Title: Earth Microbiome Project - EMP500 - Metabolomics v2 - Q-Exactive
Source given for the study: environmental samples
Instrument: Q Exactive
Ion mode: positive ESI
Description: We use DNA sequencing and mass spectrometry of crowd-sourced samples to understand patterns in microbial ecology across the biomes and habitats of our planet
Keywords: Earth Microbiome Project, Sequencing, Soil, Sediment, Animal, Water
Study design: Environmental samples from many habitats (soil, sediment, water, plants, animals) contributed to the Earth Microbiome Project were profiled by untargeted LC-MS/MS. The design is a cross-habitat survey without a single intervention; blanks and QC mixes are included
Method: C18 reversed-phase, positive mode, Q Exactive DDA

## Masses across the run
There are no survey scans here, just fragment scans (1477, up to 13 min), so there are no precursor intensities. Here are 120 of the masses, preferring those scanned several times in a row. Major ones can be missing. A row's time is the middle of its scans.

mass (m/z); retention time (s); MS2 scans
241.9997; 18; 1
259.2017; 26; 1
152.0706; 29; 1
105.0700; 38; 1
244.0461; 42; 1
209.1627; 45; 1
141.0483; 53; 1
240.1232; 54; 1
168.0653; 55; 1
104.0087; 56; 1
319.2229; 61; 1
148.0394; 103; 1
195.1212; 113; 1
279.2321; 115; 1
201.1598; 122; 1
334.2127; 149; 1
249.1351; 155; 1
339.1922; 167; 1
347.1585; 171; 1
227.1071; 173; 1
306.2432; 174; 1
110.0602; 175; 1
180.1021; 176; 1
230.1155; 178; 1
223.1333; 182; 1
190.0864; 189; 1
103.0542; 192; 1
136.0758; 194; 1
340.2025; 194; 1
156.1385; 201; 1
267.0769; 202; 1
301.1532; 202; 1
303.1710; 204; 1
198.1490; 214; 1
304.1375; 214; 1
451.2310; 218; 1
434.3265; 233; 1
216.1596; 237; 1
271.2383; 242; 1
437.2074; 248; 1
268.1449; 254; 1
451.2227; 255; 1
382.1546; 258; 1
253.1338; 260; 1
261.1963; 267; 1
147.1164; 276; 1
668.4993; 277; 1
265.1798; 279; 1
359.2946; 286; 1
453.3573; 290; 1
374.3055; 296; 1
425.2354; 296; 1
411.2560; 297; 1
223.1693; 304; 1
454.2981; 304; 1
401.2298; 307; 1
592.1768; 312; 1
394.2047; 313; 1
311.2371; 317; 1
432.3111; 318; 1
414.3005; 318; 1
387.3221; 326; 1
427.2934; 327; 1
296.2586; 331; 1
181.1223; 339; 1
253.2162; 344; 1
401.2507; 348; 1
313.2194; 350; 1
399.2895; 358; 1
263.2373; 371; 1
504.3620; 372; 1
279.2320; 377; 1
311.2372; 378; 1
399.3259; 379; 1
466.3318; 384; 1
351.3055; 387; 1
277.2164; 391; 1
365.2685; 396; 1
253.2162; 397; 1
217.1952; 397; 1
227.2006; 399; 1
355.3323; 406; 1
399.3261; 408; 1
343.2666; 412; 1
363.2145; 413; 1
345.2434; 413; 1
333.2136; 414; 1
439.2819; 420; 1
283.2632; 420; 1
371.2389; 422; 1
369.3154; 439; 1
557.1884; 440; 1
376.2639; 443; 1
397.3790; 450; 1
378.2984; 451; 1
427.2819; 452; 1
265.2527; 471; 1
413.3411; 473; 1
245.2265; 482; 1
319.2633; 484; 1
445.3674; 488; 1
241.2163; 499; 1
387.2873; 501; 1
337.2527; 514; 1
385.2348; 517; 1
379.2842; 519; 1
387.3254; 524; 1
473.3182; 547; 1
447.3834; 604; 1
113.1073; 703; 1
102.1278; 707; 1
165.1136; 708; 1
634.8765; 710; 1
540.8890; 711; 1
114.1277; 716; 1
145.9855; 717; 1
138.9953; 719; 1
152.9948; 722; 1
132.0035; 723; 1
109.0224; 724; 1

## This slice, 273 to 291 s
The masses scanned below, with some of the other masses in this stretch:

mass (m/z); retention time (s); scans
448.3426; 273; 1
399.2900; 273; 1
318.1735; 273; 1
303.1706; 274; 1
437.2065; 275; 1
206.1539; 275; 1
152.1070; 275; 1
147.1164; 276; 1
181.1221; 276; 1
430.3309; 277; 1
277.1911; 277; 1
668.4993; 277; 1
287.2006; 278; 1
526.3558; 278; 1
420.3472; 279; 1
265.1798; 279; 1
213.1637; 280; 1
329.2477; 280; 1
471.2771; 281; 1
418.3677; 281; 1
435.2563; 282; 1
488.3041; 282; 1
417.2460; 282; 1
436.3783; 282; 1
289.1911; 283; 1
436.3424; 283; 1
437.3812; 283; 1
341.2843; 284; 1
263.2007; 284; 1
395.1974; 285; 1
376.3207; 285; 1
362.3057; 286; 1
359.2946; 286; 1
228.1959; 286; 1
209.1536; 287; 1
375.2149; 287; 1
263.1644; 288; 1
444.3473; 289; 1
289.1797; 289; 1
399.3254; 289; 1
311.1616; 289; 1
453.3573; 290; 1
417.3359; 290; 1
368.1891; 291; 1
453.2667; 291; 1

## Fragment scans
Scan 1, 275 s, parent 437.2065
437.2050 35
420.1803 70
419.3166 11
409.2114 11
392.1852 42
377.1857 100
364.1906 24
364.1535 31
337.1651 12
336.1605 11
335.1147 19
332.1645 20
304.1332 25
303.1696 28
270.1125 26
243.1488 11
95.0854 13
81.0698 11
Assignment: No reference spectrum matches. Formula candidates: C25H29N2O5+ 0.77. If C25H29N2O5+: peaks explained: 420.1803 C25H26NO5+, 409.2114 C24H29N2O4+, 392.1852 C24H26NO4+, 377.1857 C23H25N2O3+, 364.1906 C23H26NO3+, 364.1535 C22H22NO4+, 336.1605 C21H22NO3+, 332.1645 C22H22NO2+, 304.1332 C20H18NO2+, 303.1696 C17H23N2O3+, 270.1125 C16H16NO3+, 243.1488 C15H19N2O+, 95.0854 C7H11+, 81.0698 C6H9+. Precursor loses NH3 to 420.1803, CO to 409.2114, CH3NO to 392.1852, C2H4O2 to 377.1857.

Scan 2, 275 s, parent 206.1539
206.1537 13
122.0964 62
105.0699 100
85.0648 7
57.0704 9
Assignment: C13H20NO+; most likely C13H19NO as [M+H]+. No structure assigned. Class: Fatty Acyls.
Assigned peaks: m/z 57.0704 C4H9+ | m/z 85.0648 C5H9O+ | m/z 105.0699 C8H9+ | m/z 122.0964 C8H12N+ | m/z 206.1537 precursor
Structure candidates for C13H19NO [M+H]+, most likely first: N-(2-phenylethyl)pentanamide, CCCCC(=O)NCCc1ccccc1 0.19 | 3-methyl-n-(2-phenylethyl)butanamide, CC(C)CC(=O)NCCc1ccccc1 0.19 | 2-Methylbutyric acid 2-phenylethylamide, CCC(C)C(=O)NCCc1ccccc1 0.03 | other 0.59

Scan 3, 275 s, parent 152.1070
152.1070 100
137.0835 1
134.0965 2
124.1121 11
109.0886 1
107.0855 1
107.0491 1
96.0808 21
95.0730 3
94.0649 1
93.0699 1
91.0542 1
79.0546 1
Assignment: The ion is C9H14NO+.
Assigned peaks: m/z 91.0542 C7H7+ | m/z 93.0699 C7H9+ | m/z 94.0649 C6H8N+ | m/z 96.0808 C6H10N+ | m/z 107.0855 C8H11+ | m/z 124.1121 C8H14N+ | m/z 134.0965 C9H12N+ | m/z 152.1070 precursor

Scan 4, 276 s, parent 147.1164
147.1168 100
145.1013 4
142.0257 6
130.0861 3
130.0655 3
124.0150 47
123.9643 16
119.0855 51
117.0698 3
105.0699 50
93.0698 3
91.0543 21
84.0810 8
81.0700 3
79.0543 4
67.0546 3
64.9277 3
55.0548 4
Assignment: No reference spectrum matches. No confident formula. Precursor loses C2H4 to 119.0855, C3H6 to 105.0699, C4H8 to 91.0543. Low-mass fragments fit 145.1013 C11H13+, 119.0855 C9H11+, 117.0698 C9H9+, 105.0699 C8H9+, 93.0698 C7H9+, 91.0543 C7H7+, 81.0700 C6H9+, 79.0543 C6H7+, 67.0546 C5H7+, 55.0548 C4H7+. Possible markers: 91.0543 (benzyl or tropylium).

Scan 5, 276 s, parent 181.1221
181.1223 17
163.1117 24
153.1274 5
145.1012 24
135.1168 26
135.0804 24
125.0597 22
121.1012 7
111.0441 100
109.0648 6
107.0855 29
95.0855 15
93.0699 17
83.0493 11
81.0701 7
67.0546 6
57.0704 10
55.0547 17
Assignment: C11H17O2+; most likely C11H16O2 as [M+H]+. No structure assigned.
Assigned peaks: m/z 55.0547 C4H7+ | m/z 57.0704 C4H9+ | m/z 67.0546 C5H7+ | m/z 81.0701 C6H9+ | m/z 83.0493 C5H7O+ | m/z 93.0699 C7H9+ | m/z 95.0855 C7H11+ | m/z 107.0855 C8H11+ | m/z 109.0648 C7H9O+ | m/z 111.0441 C6H7O2+ | m/z 125.0597 C7H9O2+ | m/z 135.0804 C9H11O+ | m/z 145.1012 C11H13+ | m/z 153.1274 C10H17O+ | m/z 163.1117 C11H15O+ | m/z 181.1223 precursor

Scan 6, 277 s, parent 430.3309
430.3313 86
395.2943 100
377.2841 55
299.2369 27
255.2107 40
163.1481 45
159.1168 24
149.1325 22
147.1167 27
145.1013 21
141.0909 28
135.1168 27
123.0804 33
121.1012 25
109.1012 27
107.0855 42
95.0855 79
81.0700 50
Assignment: Ion formula probably C27H44NO3+. A better scan would help confirm this.
Assigned peaks: m/z 81.0700 C6H9+ | m/z 95.0855 C7H11+ | m/z 107.0855 C8H11+ | m/z 109.1012 C8H13+ | m/z 123.0804 C8H11O+ | m/z 141.0909 C8H13O2+ | m/z 145.1013 C11H13+ | m/z 149.1325 C11H17+ | m/z 159.1168 C12H15+ | m/z 163.1481 C12H19+ | m/z 255.2107 C19H27+ | m/z 299.2369 C21H31O+ | m/z 377.2841 C27H37O+ | m/z 395.2943 C27H39O2+ | m/z 430.3313 precursor

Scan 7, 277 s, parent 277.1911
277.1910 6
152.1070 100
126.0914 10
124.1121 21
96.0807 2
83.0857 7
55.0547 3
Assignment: Ion formula probably C16H25N2O2+.
Assigned peaks: m/z 83.0857 C6H11+ | m/z 124.1121 C8H14N+ | m/z 126.0914 C7H12NO+ | m/z 152.1070 C9H14NO+ | m/z 277.1910 precursor

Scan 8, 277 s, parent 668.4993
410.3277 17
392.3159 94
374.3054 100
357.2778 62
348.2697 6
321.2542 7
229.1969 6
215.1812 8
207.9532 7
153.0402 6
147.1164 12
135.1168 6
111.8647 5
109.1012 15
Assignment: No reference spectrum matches. Formula candidates: C40H66N3O5+ 0.22. Low-mass fragments fit 109.1012 C8H13+.

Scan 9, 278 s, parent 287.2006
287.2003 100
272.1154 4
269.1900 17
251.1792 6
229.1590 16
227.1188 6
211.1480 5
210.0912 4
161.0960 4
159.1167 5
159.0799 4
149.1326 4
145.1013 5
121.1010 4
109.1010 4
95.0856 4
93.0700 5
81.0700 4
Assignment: The ion is C19H27O2+.
Assigned peaks: m/z 81.0700 C6H9+ | m/z 93.0700 C7H9+ | m/z 95.0856 C7H11+ | m/z 109.1010 C8H13+ | m/z 145.1013 C11H13+ | m/z 149.1326 C11H17+ | m/z 159.0799 C11H11O+ | m/z 159.1167 C12H15+ | m/z 161.0960 C11H13O+ | m/z 211.1480 C16H19+ | m/z 229.1590 C16H21O+ | m/z 251.1792 C19H23+ | m/z 269.1900 C19H25O+ | m/z 287.2003 precursor
Structure candidates for C19H26O2 [M+H]+, most likely first: CC12CCC3C(C(=O)CC4CCCCC43C)C1C=CC2=O 0.07 | CC1=C2CCC3C(CC(=O)C4CC(=O)CCC43C)C2CC1 0.07 | CC12CCC3C(C(=O)CC4CCCCC43C)C1=CC(=O)C2 0.06 | CC12CC(=O)C3C(CC=C4CCCCC43C)C1CCC2=O (in silico) 0.06 | other 0.74

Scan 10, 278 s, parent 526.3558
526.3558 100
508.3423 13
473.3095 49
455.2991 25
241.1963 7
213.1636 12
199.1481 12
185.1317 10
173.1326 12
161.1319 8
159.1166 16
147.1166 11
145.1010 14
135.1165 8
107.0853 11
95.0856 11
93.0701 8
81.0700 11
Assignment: Ion formula probably C29H52NO5S+. Class: Steroids and steroid derivatives.
Assigned peaks: m/z 81.0700 C6H9+ | m/z 93.0701 C7H9+ | m/z 95.0856 C7H11+ | m/z 107.0853 C8H11+ | m/z 145.1010 C11H13+ | m/z 159.1166 C12H15+ | m/z 161.1319 C12H17+ | m/z 173.1326 C13H17+ | m/z 185.1317 C14H17+ | m/z 199.1481 C15H19+ | m/z 213.1636 C16H21+ | m/z 455.2991 C29H43O2S+ | m/z 473.3095 C29H45O3S+ | m/z 526.3558 precursor

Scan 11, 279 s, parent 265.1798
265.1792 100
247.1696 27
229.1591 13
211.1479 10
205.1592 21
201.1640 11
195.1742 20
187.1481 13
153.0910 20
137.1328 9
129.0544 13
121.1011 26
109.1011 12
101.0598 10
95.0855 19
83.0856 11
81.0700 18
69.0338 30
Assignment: The ion is C16H25O3+.
Assigned peaks: m/z 69.0338 C4H5O+ | m/z 81.0700 C6H9+ | m/z 83.0856 C6H11+ | m/z 95.0855 C7H11+ | m/z 101.0598 C5H9O2+ | m/z 109.1011 C8H13+ | m/z 129.0544 C6H9O3+ | m/z 137.1328 C10H17+ | m/z 153.0910 C9H13O2+ | m/z 187.1481 C14H19+ | m/z 195.1742 C13H23O+ | m/z 201.1640 C15H21+ | m/z 205.1592 C14H21O+ | m/z 211.1479 C16H19+ | m/z 229.1591 C16H21O+ | m/z 247.1696 C16H23O2+ | m/z 265.1792 precursor

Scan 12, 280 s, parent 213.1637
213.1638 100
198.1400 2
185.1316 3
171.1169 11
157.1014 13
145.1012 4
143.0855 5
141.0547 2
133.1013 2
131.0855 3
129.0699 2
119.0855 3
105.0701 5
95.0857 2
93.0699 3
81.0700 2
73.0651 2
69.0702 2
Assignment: The ion is C16H21+.
Assigned peaks: m/z 69.0702 C5H9+ | m/z 81.0700 C6H9+ | m/z 93.0699 C7H9+ | m/z 95.0857 C7H11+ | m/z 105.0701 C8H9+ | m/z 119.0855 C9H11+ | m/z 129.0699 C10H9+ | m/z 131.0855 C10H11+ | m/z 143.0855 C11H11+ | m/z 145.1012 C11H13+ | m/z 157.1014 C12H13+ | m/z 171.1169 C13H15+ | m/z 198.1400 C15H18+• | m/z 213.1638 precursor

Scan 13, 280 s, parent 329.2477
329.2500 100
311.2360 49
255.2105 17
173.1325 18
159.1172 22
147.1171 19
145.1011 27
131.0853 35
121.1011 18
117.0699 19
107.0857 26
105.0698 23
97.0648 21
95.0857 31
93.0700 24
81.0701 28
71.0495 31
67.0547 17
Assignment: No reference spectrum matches. No confident formula. Precursor loses H2O to 311.2360. Low-mass fragments fit 173.1325 C13H17+, 159.1172 C12H15+, 145.1011 C11H13+, 131.0853 C10H11+, 117.0699 C9H9+, 107.0857 C8H11+, 105.0698 C8H9+, 97.0648 C6H9O+, 95.0857 C7H11+, 93.0700 C7H9+, 81.0701 C6H9+, 71.0495 C4H7O+, 67.0547 C5H7+.

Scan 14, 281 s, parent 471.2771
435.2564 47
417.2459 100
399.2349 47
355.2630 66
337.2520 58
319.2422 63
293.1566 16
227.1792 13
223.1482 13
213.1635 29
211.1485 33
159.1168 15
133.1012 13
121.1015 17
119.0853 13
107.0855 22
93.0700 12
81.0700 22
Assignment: C25H43O6S+; most likely C25H42O6S as [M+H]+. No structure assigned.
Assigned peaks: m/z 81.0700 C6H9+ | m/z 93.0700 C7H9+ | m/z 107.0855 C8H11+ | m/z 119.0853 C9H11+ | m/z 159.1168 C12H15+ | m/z 211.1485 C16H19+ | m/z 213.1635 C16H21+ | m/z 223.1482 C17H19+ | m/z 227.1792 C17H23+ | m/z 293.1566 C17H25O2S+ | m/z 319.2422 C24H31+ | m/z 337.2520 C24H33O+ | m/z 355.2630 C24H35O2+ | m/z 399.2349 C25H35O2S+ | m/z 417.2459 C25H37O3S+ | m/z 435.2564 C25H39O4S+
Structure candidates for C25H42O6S [M+H]+, most likely first: CC(CCC(=O)O)C1CCC2C3C(O)CC4CC(S(C)(=O)=O)CCC4(C)C3CC(O)C12C (in silico) 0.12 | CC(CCC(=O)O)C1CCC2C3C(O)CC4CC(O)CC(S(C)(=O)=O)C4(C)C3CCC12C 0.03 | other 0.85

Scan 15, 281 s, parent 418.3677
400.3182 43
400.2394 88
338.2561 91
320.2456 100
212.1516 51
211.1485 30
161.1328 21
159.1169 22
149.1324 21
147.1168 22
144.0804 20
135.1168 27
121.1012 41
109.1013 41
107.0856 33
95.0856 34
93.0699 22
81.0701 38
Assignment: Ion formula probably C27H48NO2+.
Assigned peaks: m/z 81.0701 C6H9+ | m/z 93.0699 C7H9+ | m/z 95.0856 C7H11+ | m/z 107.0856 C8H11+ | m/z 109.1013 C8H13+ | m/z 144.0804 C10H10N+ | m/z 149.1324 C11H17+ | m/z 159.1169 C12H15+ | m/z 161.1328 C12H17+ | m/z 211.1485 C16H19+
Structure candidates for C27H44O2 [M+NH4]+, most likely first: alfacalcidol, C=C1C(=CC=C2CCCC3(C)C2CCC3C(C)CCCC(C)C)CC(O)CC1O 0.25 | Calcidiol, C=C1CCC(O)CC1=CC=C1CCCC2(C)C1CCC2C(C)CCCC(C)(C)O 0.12 | other 0.63

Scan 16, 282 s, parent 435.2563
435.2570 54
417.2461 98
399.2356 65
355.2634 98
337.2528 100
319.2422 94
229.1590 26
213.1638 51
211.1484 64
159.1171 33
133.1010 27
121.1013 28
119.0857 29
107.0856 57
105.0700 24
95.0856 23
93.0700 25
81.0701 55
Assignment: Elutes with scan 14, and together they fit one molecule, C25H42O6S, as [M+H]+ there and [M+H-2H2O]+ here. The ion is then C25H39O4S+.
Assigned peaks: m/z 81.0701 C6H9+ | m/z 93.0700 C7H9+ | m/z 95.0856 C7H11+ | m/z 105.0700 C8H9+ | m/z 107.0856 C8H11+ | m/z 119.0857 C9H11+ | m/z 159.1171 C12H15+ | m/z 211.1484 C16H19+ | m/z 213.1638 C16H21+ | m/z 229.1590 C16H21O+ | m/z 319.2422 C24H31+ | m/z 337.2528 C24H33O+ | m/z 355.2634 C24H35O2+ | m/z 399.2356 C25H35O2S+ | m/z 417.2461 C25H37O3S+ | m/z 435.2570 precursor

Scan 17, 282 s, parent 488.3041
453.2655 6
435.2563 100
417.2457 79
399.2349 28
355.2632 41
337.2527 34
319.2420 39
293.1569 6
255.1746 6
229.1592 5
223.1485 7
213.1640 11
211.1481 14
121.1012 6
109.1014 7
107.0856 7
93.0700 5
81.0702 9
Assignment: Elutes with scan 14, and together they fit one molecule, C25H42O6S, as [M+H]+ there and [M+NH4]+ here. So this ion is probably C25H46NO6S+.
Assigned peaks: m/z 81.0702 C6H9+ | m/z 93.0700 C7H9+ | m/z 107.0856 C8H11+ | m/z 109.1014 C8H13+ | m/z 211.1481 C16H19+ | m/z 213.1640 C16H21+ | m/z 223.1485 C17H19+ | m/z 229.1592 C16H21O+ | m/z 255.1746 C18H23O+ | m/z 319.2420 C24H31+ | m/z 337.2527 C24H33O+ | m/z 355.2632 C24H35O2+ | m/z 399.2349 C25H35O2S+ | m/z 417.2457 C25H37O3S+ | m/z 435.2563 C25H39O4S+

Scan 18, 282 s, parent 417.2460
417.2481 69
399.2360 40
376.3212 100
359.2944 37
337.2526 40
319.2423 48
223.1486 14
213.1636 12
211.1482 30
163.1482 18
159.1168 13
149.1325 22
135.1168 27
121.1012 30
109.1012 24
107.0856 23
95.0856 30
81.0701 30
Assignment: Ion formula probably C25H37O3S+. Another ion of the same compound would help confirm this.
Assigned peaks: m/z 81.0701 C6H9+ | m/z 95.0856 C7H11+ | m/z 107.0856 C8H11+ | m/z 109.1012 C8H13+ | m/z 149.1325 C11H17+ | m/z 159.1168 C12H15+ | m/z 163.1482 C12H19+ | m/z 211.1482 C16H19+ | m/z 213.1636 C16H21+ | m/z 223.1486 C17H19+ | m/z 319.2423 C24H31+ | m/z 337.2526 C24H33O+ | m/z 399.2360 C25H35O2S+ | m/z 417.2481 precursor

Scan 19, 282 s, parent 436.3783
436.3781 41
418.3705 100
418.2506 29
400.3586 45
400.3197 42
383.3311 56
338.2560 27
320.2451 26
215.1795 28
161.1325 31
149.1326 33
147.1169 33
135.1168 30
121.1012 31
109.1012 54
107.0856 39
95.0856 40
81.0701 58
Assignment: The ion is C27H50NO3+. Class: Steroids and steroid derivatives.
Assigned peaks: m/z 81.0701 C6H9+ | m/z 95.0856 C7H11+ | m/z 107.0856 C8H11+ | m/z 109.1012 C8H13+ | m/z 149.1326 C11H17+ | m/z 161.1325 C12H17+ | m/z 215.1795 C16H23+ | m/z 383.3311 C27H43O+ | m/z 400.3586 C27H46NO+ | m/z 436.3781 precursor

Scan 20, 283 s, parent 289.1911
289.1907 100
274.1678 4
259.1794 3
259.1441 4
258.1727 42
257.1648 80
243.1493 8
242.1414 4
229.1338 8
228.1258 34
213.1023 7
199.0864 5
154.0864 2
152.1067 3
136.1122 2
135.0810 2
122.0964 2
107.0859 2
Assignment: Ion formula probably C17H25N2O2+.
Assigned peaks: m/z 228.1258 C14H16N2O+• | m/z 229.1338 C14H17N2O+ | m/z 243.1493 C15H19N2O+ | m/z 257.1648 C16H21N2O+ | m/z 258.1727 C16H22N2O+• | m/z 259.1441 C15H19N2O2+ | m/z 289.1907 precursor

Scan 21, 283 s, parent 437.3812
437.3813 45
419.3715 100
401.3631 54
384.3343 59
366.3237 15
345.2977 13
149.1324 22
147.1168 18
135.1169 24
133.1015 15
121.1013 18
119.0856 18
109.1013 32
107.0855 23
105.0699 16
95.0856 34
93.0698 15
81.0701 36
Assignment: The ion is C27H50NO3+. Class: Steroids and steroid derivatives. What was isolated is the M+1 isotope of that ion.

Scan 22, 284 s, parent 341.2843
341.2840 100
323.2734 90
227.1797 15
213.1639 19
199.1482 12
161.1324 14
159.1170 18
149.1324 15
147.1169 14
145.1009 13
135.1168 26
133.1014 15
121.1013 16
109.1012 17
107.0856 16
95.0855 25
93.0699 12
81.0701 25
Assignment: The ion is C24H37O+. Class: Steroids and steroid derivatives.
Assigned peaks: m/z 81.0701 C6H9+ | m/z 93.0699 C7H9+ | m/z 95.0855 C7H11+ | m/z 107.0856 C8H11+ | m/z 109.1012 C8H13+ | m/z 145.1009 C11H13+ | m/z 149.1324 C11H17+ | m/z 159.1170 C12H15+ | m/z 161.1324 C12H17+ | m/z 199.1482 C15H19+ | m/z 213.1639 C16H21+ | m/z 227.1797 C17H23+ | m/z 323.2734 C24H35+ | m/z 341.2840 precursor
Structure candidates, most likely first: CC(CCC=O)C1CCC2C3CCC4CC(O)CCC4(C)C3=CCC12C as [M+H-H2O]+ 0.04 | CC(=O)CCCC1CCC2C3CC=C4CC(O)CCC4(C)C3CCC12C as [M+H-H2O]+ 0.03 | Lithocholic acid, CC(CCC(=O)O)C1CCC2C3CCC4CC(O)CCC4(C)C3CCC12C as [M+H-2H2O]+ 0.03 | other 0.90

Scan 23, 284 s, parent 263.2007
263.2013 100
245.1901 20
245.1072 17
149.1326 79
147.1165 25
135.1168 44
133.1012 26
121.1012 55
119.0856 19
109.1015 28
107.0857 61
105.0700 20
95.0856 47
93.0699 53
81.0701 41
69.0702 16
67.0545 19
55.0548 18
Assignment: The ion is C17H27O2+.
Assigned peaks: m/z 55.0548 C4H7+ | m/z 67.0545 C5H7+ | m/z 69.0702 C5H9+ | m/z 81.0701 C6H9+ | m/z 93.0699 C7H9+ | m/z 95.0856 C7H11+ | m/z 105.0700 C8H9+ | m/z 107.0857 C8H11+ | m/z 109.1015 C8H13+ | m/z 119.0856 C9H11+ | m/z 149.1326 C11H17+ | m/z 245.1901 C17H25O+ | m/z 263.2013 precursor

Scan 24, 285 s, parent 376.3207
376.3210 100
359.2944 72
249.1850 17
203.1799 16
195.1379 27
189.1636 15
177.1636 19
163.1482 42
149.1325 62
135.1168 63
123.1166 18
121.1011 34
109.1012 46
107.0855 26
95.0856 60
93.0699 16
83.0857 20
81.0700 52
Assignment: The ion is C24H42NO2+. Class: Steroids and steroid derivatives.
Assigned peaks: m/z 81.0700 C6H9+ | m/z 83.0857 C6H11+ | m/z 93.0699 C7H9+ | m/z 95.0856 C7H11+ | m/z 107.0855 C8H11+ | m/z 109.1012 C8H13+ | m/z 123.1166 C9H15+ | m/z 149.1325 C11H17+ | m/z 163.1482 C12H19+ | m/z 177.1636 C13H21+ | m/z 189.1636 C14H21+ | m/z 195.1379 C12H19O2+ | m/z 203.1799 C15H23+ | m/z 249.1850 C16H25O2+ | m/z 359.2944 C24H39O2+ | m/z 376.3210 precursor

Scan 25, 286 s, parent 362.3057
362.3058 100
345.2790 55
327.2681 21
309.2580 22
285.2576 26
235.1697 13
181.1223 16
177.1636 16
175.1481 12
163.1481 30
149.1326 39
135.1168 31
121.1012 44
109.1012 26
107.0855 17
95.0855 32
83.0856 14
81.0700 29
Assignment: The ion is C23H40NO2+. Class: Steroids and steroid derivatives.
Assigned peaks: m/z 81.0700 C6H9+ | m/z 83.0856 C6H11+ | m/z 95.0855 C7H11+ | m/z 107.0855 C8H11+ | m/z 109.1012 C8H13+ | m/z 149.1326 C11H17+ | m/z 163.1481 C12H19+ | m/z 175.1481 C13H19+ | m/z 177.1636 C13H21+ | m/z 181.1223 C11H17O2+ | m/z 235.1697 C15H23O2+ | m/z 285.2576 C21H33+ | m/z 309.2580 C23H33+ | m/z 327.2681 C23H35O+ | m/z 345.2790 C23H37O2+ | m/z 362.3058 precursor

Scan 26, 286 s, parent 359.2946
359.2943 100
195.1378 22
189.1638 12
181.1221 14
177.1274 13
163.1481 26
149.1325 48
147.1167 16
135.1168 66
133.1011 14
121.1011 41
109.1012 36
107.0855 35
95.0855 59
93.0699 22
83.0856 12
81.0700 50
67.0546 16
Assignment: The ion is C24H39O2+.
Assigned peaks: m/z 67.0546 C5H7+ | m/z 81.0700 C6H9+ | m/z 83.0856 C6H11+ | m/z 93.0699 C7H9+ | m/z 95.0855 C7H11+ | m/z 107.0855 C8H11+ | m/z 109.1012 C8H13+ | m/z 149.1325 C11H17+ | m/z 163.1481 C12H19+ | m/z 177.1274 C12H17O+ | m/z 181.1221 C11H17O2+ | m/z 189.1638 C14H21+ | m/z 195.1378 C12H19O2+ | m/z 359.2943 precursor

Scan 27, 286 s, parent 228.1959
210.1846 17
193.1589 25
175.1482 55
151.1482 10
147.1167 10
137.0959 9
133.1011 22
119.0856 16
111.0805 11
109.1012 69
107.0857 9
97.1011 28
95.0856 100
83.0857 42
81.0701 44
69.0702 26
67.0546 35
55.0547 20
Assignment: The ion is C13H26NO2+. Class: Fatty Acyls.
Assigned peaks: m/z 55.0547 C4H7+ | m/z 67.0546 C5H7+ | m/z 69.0702 C5H9+ | m/z 81.0701 C6H9+ | m/z 83.0857 C6H11+ | m/z 95.0856 C7H11+ | m/z 97.1011 C7H13+ | m/z 107.0857 C8H11+ | m/z 109.1012 C8H13+ | m/z 111.0805 C7H11O+ | m/z 119.0856 C9H11+ | m/z 151.1482 C11H19+ | m/z 175.1482 C13H19+ | m/z 193.1589 C13H21O+ | m/z 210.1846 C13H24NO+

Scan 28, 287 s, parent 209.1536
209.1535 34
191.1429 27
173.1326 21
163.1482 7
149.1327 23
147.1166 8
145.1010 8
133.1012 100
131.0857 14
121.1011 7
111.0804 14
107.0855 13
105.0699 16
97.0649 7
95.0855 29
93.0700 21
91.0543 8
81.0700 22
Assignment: The ion is C13H21O2+.
Assigned peaks: m/z 81.0700 C6H9+ | m/z 91.0543 C7H7+ | m/z 93.0700 C7H9+ | m/z 95.0855 C7H11+ | m/z 97.0649 C6H9O+ | m/z 105.0699 C8H9+ | m/z 107.0855 C8H11+ | m/z 111.0804 C7H11O+ | m/z 131.0857 C10H11+ | m/z 145.1010 C11H13+ | m/z 149.1327 C11H17+ | m/z 163.1482 C12H19+ | m/z 173.1326 C13H17+ | m/z 191.1429 C13H19O+ | m/z 209.1535 precursor

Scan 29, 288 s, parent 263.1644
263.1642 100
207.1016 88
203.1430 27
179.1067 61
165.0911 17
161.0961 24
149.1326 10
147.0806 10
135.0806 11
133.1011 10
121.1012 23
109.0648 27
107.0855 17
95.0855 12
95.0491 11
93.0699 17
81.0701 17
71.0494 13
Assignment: The ion is C16H23O3+.
Assigned peaks: m/z 71.0494 C4H7O+ | m/z 81.0701 C6H9+ | m/z 93.0699 C7H9+ | m/z 95.0491 C6H7O+ | m/z 95.0855 C7H11+ | m/z 107.0855 C8H11+ | m/z 109.0648 C7H9O+ | m/z 135.0806 C9H11O+ | m/z 147.0806 C10H11O+ | m/z 149.1326 C11H17+ | m/z 161.0961 C11H13O+ | m/z 165.0911 C10H13O2+ | m/z 179.1067 C11H15O2+ | m/z 203.1430 C14H19O+ | m/z 207.1016 C12H15O3+ | m/z 263.1642 precursor

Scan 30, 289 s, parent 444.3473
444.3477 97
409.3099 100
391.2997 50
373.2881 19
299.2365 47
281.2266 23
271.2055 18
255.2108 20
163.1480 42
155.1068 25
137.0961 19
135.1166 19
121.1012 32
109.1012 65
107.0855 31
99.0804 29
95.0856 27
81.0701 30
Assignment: C28H46NO3+; most likely C28H42O3 as [M+NH4]+. No structure assigned. Class: Steroids and steroid derivatives.
Assigned peaks: m/z 81.0701 C6H9+ | m/z 95.0856 C7H11+ | m/z 99.0804 C6H11O+ | m/z 107.0855 C8H11+ | m/z 109.1012 C8H13+ | m/z 137.0961 C9H13O+ | m/z 155.1068 C9H15O2+ | m/z 163.1480 C12H19+ | m/z 255.2108 C19H27+ | m/z 271.2055 C19H27O+ | m/z 281.2266 C21H29+ | m/z 299.2365 C21H31O+ | m/z 373.2881 C28H37+ | m/z 391.2997 C28H39O+ | m/z 409.3099 C28H41O2+ | m/z 444.3477 precursor

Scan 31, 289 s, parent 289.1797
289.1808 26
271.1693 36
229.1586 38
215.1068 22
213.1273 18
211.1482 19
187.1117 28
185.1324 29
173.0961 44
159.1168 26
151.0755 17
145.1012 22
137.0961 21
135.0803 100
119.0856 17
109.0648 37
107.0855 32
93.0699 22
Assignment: The ion is C18H25O3+.
Assigned peaks: m/z 93.0699 C7H9+ | m/z 107.0855 C8H11+ | m/z 109.0648 C7H9O+ | m/z 119.0856 C9H11+ | m/z 135.0803 C9H11O+ | m/z 137.0961 C9H13O+ | m/z 145.1012 C11H13+ | m/z 151.0755 C9H11O2+ | m/z 159.1168 C12H15+ | m/z 173.0961 C12H13O+ | m/z 185.1324 C14H17+ | m/z 187.1117 C13H15O+ | m/z 211.1482 C16H19+ | m/z 213.1273 C15H17O+ | m/z 215.1068 C14H15O2+ | m/z 229.1586 C16H21O+ | m/z 271.1693 C18H23O2+ | m/z 289.1808 precursor

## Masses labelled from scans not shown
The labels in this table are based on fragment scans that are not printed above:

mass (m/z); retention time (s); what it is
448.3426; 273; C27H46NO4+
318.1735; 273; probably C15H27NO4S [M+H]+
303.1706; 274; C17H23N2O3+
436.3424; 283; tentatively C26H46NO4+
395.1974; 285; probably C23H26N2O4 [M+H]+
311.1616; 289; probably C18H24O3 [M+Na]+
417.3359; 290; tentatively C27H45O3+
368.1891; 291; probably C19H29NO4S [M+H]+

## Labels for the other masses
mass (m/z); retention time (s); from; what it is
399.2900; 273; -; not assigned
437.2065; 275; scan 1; not assigned
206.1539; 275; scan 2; probably C13H19NO [M+H]+
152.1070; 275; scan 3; C9H14NO+
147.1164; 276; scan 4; not assigned
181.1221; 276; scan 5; probably C11H16O2 [M+H]+
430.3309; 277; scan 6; tentatively C27H44NO3+
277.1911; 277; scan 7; tentatively C16H25N2O2+
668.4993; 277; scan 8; not assigned
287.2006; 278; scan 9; C19H27O2+
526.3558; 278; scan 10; tentatively C29H52NO5S+
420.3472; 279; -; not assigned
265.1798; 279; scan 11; C16H25O3+
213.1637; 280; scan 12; C16H21+
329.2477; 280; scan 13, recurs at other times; not assigned (perhaps background, or a peak's tail)
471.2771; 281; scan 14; probably C25H42O6S [M+H]+
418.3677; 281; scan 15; tentatively C27H48NO2+
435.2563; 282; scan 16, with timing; probably [M+H-2H2O]+ of the molecule that gives 471.2771 (C25H42O6S)
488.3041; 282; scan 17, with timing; probably [M+NH4]+ of the molecule that gives 471.2771 (C25H42O6S)
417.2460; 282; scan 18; tentatively C25H37O3S+
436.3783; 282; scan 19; C27H50NO3+
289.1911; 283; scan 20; tentatively C17H25N2O2+
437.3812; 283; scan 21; perhaps an isotope peak of C27H50NO3+
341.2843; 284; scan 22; C24H37O+
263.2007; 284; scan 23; C17H27O2+
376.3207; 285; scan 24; C24H42NO2+
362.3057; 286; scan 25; C23H40NO2+
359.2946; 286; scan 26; C24H39O2+
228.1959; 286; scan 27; C13H26NO2+
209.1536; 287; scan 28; C13H21O2+
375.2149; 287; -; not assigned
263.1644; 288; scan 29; C16H23O3+
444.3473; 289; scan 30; probably C28H42O3 [M+NH4]+
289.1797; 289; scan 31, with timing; probably [M+H]+ of the molecule that gives 311.1616 (C18H24O3)
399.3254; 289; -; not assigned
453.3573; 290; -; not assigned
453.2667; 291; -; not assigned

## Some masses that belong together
- At 281 s, 3 masses probably come from one molecule, C25H42O6S: 471.2771 [M+H]+, 488.3041 [M+NH4]+ and 435.2563 [M+H-2H2O]+.
- At 289 s, 2 masses probably come from one molecule, C18H24O3: 311.1616 [M+Na]+ and 289.1797 [M+H]+.